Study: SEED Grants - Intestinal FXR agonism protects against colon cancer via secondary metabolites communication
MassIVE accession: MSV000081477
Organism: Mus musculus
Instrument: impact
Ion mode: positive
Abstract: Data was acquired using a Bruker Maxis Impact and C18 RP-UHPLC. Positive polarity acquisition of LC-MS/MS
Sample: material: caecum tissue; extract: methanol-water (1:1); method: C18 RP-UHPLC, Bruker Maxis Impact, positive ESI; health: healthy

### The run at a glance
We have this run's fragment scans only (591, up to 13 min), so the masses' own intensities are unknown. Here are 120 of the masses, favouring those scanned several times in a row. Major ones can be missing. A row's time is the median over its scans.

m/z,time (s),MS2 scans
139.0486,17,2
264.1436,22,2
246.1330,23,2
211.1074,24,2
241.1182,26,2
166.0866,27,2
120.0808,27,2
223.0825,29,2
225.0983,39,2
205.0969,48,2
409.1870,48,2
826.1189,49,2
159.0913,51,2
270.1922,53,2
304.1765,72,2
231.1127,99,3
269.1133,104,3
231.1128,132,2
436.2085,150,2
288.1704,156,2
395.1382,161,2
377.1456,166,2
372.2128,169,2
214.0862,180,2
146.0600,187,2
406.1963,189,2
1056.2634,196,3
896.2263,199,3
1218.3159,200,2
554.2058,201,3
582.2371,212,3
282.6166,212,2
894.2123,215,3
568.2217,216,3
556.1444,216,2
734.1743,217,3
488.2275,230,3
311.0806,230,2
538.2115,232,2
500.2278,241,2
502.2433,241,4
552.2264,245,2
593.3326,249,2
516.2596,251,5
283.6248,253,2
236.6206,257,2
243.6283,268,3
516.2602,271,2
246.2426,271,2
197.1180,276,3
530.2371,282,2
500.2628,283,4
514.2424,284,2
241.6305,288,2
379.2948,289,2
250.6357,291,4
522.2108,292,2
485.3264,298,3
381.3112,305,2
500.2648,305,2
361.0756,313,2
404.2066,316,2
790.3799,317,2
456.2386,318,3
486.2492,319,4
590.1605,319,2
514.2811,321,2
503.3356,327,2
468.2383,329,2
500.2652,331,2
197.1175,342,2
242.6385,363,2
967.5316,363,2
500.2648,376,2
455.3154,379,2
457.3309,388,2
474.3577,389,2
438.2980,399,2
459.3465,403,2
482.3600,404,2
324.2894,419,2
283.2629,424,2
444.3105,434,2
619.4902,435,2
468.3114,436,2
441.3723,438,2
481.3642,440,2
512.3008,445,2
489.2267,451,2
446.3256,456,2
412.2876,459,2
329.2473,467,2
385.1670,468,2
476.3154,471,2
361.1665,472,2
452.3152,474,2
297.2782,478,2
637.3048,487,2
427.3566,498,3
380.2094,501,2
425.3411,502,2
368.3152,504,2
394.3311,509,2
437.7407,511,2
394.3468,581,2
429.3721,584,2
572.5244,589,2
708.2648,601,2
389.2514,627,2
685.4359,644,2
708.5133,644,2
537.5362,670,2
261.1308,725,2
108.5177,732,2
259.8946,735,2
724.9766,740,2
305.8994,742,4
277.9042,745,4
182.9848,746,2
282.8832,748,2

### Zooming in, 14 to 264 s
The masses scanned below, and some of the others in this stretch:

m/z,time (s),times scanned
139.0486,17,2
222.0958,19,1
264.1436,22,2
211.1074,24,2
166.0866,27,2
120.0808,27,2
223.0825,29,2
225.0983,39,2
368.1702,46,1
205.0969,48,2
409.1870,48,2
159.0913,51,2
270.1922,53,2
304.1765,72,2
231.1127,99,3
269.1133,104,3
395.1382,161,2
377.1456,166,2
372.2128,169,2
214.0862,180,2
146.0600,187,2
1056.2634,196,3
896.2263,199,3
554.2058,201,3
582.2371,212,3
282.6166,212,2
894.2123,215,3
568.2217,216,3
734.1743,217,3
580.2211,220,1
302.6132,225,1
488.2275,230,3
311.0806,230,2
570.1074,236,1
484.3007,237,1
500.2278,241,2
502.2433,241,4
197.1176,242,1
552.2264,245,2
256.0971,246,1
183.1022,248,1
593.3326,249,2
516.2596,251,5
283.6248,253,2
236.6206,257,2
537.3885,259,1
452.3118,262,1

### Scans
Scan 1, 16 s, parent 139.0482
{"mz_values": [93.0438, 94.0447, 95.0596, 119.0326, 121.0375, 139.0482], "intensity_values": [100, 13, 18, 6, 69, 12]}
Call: Precursor loses H2O to 121.0375, CH2O2 to 93.0438. Formula: undetermined. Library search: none.

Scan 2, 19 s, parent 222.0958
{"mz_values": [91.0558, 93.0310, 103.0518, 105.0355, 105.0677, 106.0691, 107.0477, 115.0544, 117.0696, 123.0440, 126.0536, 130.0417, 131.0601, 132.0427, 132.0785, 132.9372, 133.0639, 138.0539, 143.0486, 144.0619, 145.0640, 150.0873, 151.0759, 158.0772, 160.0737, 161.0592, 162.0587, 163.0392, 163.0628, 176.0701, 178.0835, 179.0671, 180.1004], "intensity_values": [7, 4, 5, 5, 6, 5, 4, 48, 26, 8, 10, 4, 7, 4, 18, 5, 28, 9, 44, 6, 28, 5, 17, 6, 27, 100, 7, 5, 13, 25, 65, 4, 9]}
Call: Fragments with one fitting formula: 117.0696 C9H9+, 115.0544 C9H7+. Formula: undetermined. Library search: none.

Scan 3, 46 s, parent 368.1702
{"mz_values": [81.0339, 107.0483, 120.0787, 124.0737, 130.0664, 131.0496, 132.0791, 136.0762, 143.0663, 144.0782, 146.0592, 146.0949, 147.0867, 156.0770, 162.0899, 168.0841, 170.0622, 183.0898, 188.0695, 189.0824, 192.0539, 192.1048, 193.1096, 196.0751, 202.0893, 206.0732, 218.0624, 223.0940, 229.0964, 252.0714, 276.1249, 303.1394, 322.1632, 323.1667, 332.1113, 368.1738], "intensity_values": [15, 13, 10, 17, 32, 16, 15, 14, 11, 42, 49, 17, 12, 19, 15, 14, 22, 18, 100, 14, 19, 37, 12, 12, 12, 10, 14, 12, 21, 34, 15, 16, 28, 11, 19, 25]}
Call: Fragments with one fitting formula: 156.0770 C6H10N3O2+, 81.0339 C5H5O+. Formula: undetermined. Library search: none.

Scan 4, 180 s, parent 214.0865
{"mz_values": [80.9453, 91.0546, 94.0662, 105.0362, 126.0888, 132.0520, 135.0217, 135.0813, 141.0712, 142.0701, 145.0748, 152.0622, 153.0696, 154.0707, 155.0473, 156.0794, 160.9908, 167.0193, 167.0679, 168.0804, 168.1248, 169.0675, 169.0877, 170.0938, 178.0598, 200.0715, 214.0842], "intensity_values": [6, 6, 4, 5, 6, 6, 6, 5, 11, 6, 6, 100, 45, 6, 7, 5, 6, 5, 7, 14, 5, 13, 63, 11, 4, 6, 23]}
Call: Best ion formula, uncertain: C13H12NO2+. The call may need more than this one scan. Confidence 0.57.
Fragment ions:
m/z 91.0546 C7H7+
m/z 152.0622 C12H8+•
m/z 153.0696 C12H9+
m/z 168.0804 C12H10N+
m/z 169.0877 C12H11N+•
m/z 214.0842 C13H12NO2+ (precursor)
Possible structures for C13H11NO2 [M+H]+ (probability):
0.40 4-(4-aminophenyl)benzoic acid, Nc1ccc(-c2ccc(C(=O)O)cc2)cc1
0.60 other

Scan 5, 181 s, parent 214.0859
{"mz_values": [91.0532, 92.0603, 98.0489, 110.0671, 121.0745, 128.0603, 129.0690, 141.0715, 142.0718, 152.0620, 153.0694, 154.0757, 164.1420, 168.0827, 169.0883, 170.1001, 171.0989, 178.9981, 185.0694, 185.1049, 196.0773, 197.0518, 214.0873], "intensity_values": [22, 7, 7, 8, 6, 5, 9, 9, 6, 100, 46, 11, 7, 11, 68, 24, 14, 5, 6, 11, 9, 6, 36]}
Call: The ion is C13H12NO2+. This ion alone may not settle the call. Confidence 0.90.
Fragment ions:
m/z 91.0532 C7H7+
m/z 129.0690 C10H9+
m/z 152.0620 C12H8+•
m/z 153.0694 C12H9+
m/z 169.0883 C12H11N+•
m/z 214.0873 C13H12NO2+ (precursor)

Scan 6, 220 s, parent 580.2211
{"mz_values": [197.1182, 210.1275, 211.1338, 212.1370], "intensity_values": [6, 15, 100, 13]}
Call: Formula: undetermined. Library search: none.

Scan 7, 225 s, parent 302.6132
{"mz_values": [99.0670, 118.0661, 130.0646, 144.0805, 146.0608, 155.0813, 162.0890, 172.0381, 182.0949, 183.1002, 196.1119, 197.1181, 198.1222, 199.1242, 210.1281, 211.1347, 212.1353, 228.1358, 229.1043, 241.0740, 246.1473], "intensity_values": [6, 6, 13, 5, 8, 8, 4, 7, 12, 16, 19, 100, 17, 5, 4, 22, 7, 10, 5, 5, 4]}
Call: Formula: undetermined. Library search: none.

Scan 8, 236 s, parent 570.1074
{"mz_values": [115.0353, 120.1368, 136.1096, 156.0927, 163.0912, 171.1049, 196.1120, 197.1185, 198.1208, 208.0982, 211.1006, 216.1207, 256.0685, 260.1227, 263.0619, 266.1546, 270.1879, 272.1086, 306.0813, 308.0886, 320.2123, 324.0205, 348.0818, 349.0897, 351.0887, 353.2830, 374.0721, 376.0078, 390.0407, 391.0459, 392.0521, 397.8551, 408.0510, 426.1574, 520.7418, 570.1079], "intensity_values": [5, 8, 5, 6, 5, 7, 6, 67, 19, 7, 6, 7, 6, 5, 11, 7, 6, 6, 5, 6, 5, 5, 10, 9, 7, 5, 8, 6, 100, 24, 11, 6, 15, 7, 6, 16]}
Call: Best ion formula, uncertain: C27H24NO11S+. This scan alone may not settle the call. Confidence 0.68.
Fragment ions:
m/z 196.1120 C14H14N+
m/z 306.0813 C11H16NO9+
m/z 348.0818 C21H16O3S+•
m/z 349.0897 C21H17O3S+
m/z 351.0887 C17H19O6S+
m/z 374.0721 C14H16NO11+
m/z 390.0407 C18H14O8S+•
m/z 570.1079 C27H24NO11S+ (precursor)

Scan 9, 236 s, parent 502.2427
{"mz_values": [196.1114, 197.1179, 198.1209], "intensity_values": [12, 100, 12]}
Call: Best ion formula, uncertain: C27H36NO8+. This scan alone may not settle the call. Confidence 0.78.
Fragment ions:
m/z 196.1114 C14H14N+
m/z 197.1179 C11H17O3+

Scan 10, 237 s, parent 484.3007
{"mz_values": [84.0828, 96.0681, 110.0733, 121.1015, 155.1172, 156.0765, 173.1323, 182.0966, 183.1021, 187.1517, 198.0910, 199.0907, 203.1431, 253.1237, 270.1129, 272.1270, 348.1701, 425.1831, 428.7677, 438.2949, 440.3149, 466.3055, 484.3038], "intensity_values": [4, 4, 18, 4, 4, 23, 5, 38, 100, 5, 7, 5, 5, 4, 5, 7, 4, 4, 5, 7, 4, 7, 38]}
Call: Fragments with one fitting formula: 173.1323 C13H17+, 156.0765 C6H10N3O2+. Formula: undetermined. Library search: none.

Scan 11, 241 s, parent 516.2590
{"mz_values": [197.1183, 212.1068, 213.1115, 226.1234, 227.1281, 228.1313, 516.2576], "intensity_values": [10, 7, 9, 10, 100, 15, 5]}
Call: Best ion formula, uncertain: C28H38NO8+. This scan alone may not settle the call. Confidence 0.72.
Fragment ions:
m/z 212.1068 C14H14NO+
m/z 213.1115 C11H17O4+
m/z 227.1281 C12H19O4+
m/z 516.2576 C28H38NO8+ (precursor)

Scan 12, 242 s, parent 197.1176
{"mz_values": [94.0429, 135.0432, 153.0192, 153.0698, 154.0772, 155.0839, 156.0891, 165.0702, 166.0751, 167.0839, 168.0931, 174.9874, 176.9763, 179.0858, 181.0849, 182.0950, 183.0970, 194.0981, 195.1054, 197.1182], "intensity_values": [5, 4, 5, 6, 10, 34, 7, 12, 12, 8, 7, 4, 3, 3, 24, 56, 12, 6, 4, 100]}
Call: Precursor loses CH5N to 166.0751. Formula: undetermined. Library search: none.

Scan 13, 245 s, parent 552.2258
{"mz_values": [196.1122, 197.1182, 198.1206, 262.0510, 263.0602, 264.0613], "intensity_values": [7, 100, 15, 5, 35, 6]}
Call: Best ion formula, uncertain: C23H38NO14+. This scan alone may not settle the call.

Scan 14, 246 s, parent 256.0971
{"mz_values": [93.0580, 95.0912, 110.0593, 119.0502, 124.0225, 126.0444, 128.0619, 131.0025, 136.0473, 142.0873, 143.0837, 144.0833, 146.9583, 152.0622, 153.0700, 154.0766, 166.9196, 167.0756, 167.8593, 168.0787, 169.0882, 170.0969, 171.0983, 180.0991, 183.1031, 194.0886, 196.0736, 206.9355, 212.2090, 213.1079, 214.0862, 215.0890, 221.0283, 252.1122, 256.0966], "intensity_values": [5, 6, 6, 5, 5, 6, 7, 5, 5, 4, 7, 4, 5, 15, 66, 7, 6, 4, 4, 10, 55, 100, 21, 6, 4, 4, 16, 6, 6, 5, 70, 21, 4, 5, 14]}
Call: [M+H]+ of C15H13NO3; best candidate, uncertain: 4-(4-acetamidophenyl)benzoic acid, CC(=O)Nc1ccc(-c2ccc(C(=O)O)cc2)cc1. Confidence 0.60. Likely class: Benzene and substituted derivatives.
Fragment ions:
m/z 110.0593 C6H8NO+
m/z 152.0622 C12H8+•
m/z 153.0700 C12H9+
m/z 169.0882 C12H11N+•
m/z 170.0969 C12H12N+
m/z 214.0862 C13H12NO2+
m/z 256.0966 C15H14NO3+ (precursor)
Possible structures for C15H13NO3 [M+H]+ (probability):
0.60 4-(4-acetamidophenyl)benzoic acid, CC(=O)Nc1ccc(-c2ccc(C(=O)O)cc2)cc1
0.03 4-(3-acetamidophenyl)benzoic acid, CC(=O)Nc1cccc(-c2ccc(C(=O)O)cc2)c1
0.37 other

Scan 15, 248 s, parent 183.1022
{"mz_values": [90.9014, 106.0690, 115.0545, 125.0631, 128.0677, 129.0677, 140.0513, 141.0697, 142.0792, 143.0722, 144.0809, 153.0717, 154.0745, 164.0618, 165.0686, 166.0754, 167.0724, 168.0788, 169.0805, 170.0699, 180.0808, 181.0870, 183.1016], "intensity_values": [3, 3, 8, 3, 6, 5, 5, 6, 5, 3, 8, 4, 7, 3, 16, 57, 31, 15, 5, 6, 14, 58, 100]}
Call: Precursor loses NH3 to 166.0754. Fragments with one fitting formula: 141.0697 C11H9+. Formula: undetermined. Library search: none.

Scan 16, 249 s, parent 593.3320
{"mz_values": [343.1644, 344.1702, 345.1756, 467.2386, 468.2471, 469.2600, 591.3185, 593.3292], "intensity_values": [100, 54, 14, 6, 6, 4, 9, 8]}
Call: Likely formula C33H44N4O6 ([M+H]+, ion C33H45N4O6+). Confidence 0.87. Likely class: Tetrapyrroles and derivatives.
Fragment ions:
m/z 343.1644 C19H23N2O4+
m/z 468.2471 C26H34N3O5+
m/z 593.3292 C33H45N4O6+ (precursor)
Possible structures for C33H44N4O6 [M+H]+ (probability):
0.12 CCC1=C(C)C(=O)NC1CC1=NC(=Cc2[nH]c(CC3NC(=O)C(CC)C3C)c(C)c2CCC(=O)O)C(CCC(=O)O)=C1C (in silico)
0.04 CCC=C(C)C(Cc1[nH]c(C=C2N=C(CC3NC(=O)C(C)=C3CC)C(C)=C2CCC(=O)O)c(CCC(=O)O)c1C)NC=O
0.84 other

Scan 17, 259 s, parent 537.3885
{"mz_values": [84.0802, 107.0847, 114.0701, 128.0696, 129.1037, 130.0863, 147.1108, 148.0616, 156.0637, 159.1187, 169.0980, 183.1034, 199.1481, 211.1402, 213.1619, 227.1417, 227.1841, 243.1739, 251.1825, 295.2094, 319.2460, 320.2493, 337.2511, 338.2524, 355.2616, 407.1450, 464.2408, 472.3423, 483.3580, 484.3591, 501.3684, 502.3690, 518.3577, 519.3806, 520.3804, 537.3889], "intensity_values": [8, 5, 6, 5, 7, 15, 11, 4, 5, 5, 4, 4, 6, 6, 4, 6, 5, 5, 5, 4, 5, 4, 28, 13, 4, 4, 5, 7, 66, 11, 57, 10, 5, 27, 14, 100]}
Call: [M+H]+ of C30H52N2O6; best candidate, uncertain: Lys-CA, CC(CCC(=O)NC(CCCCN)C(=O)O)C1CCC2C3C(O)CC4CC(O)CCC4(C)C3CC(O)C12C. Confidence 0.53. Likely class: Steroids and steroid derivatives.
Fragment ions:
m/z 84.0802 C5H10N+
m/z 107.0847 C8H11+
m/z 128.0696 C6H10NO2+
m/z 130.0863 C6H12NO2+
m/z 199.1481 C15H19+
m/z 243.1739 C17H23O+
m/z 472.3423 C29H46NO4+
m/z 483.3580 C30H47N2O3+
m/z 501.3684 C30H49N2O4+
m/z 537.3889 C30H53N2O6+ (precursor)
Possible structures for C30H52N2O6 [M+H]+ (probability):
0.53 Lys-CA, CC(CCC(=O)NC(CCCCN)C(=O)O)C1CCC2C3C(O)CC4CC(O)CCC4(C)C3CC(O)C12C
0.47 other

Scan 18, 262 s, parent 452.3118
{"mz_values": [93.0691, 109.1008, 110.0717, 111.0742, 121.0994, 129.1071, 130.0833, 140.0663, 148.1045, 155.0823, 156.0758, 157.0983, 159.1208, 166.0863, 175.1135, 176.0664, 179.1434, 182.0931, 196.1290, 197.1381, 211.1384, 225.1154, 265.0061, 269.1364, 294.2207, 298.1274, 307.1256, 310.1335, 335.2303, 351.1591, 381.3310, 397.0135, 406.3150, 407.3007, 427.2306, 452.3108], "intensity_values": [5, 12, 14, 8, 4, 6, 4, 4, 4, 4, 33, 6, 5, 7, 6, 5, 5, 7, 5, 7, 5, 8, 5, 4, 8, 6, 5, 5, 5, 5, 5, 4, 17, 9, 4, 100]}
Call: Best ion formula, uncertain: C24H42N3O5+. This scan alone may not settle the call.

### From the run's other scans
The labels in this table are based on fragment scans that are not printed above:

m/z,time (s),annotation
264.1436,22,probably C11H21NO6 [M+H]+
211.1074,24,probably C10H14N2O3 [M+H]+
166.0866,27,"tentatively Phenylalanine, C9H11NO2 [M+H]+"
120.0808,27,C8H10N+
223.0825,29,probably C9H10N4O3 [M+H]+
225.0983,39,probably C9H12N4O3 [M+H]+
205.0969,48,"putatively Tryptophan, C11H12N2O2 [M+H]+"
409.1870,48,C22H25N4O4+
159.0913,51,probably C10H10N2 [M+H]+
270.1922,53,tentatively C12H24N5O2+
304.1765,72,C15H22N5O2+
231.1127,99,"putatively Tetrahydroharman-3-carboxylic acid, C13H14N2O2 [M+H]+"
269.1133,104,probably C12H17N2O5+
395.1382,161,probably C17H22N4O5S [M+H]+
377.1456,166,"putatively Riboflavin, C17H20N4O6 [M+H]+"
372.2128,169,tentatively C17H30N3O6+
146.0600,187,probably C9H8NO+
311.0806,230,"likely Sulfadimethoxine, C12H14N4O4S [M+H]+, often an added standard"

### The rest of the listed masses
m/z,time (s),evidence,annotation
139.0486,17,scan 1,no label
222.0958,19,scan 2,no label
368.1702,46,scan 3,no label
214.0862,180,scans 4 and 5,tentatively C13H12NO2+
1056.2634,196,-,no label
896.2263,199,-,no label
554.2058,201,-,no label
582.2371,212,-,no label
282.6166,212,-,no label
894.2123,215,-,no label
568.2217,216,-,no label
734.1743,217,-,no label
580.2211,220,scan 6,no label
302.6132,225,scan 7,no label
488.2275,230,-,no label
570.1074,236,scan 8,tentatively C27H24NO11S+
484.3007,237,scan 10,no label
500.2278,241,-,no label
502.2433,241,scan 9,tentatively C27H36NO8+
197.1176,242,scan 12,no label
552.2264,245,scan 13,tentatively C23H38NO14+
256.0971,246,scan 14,"tentatively 4-(4-acetamidophenyl)benzoic acid, C15H13NO3 [M+H]+"
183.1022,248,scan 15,no label
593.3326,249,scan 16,probably C33H44N4O6 [M+H]+
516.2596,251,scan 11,tentatively C28H38NO8+
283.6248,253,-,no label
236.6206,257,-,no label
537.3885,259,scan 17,"tentatively Lys-CA, C30H52N2O6 [M+H]+"
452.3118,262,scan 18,tentatively C24H42N3O5+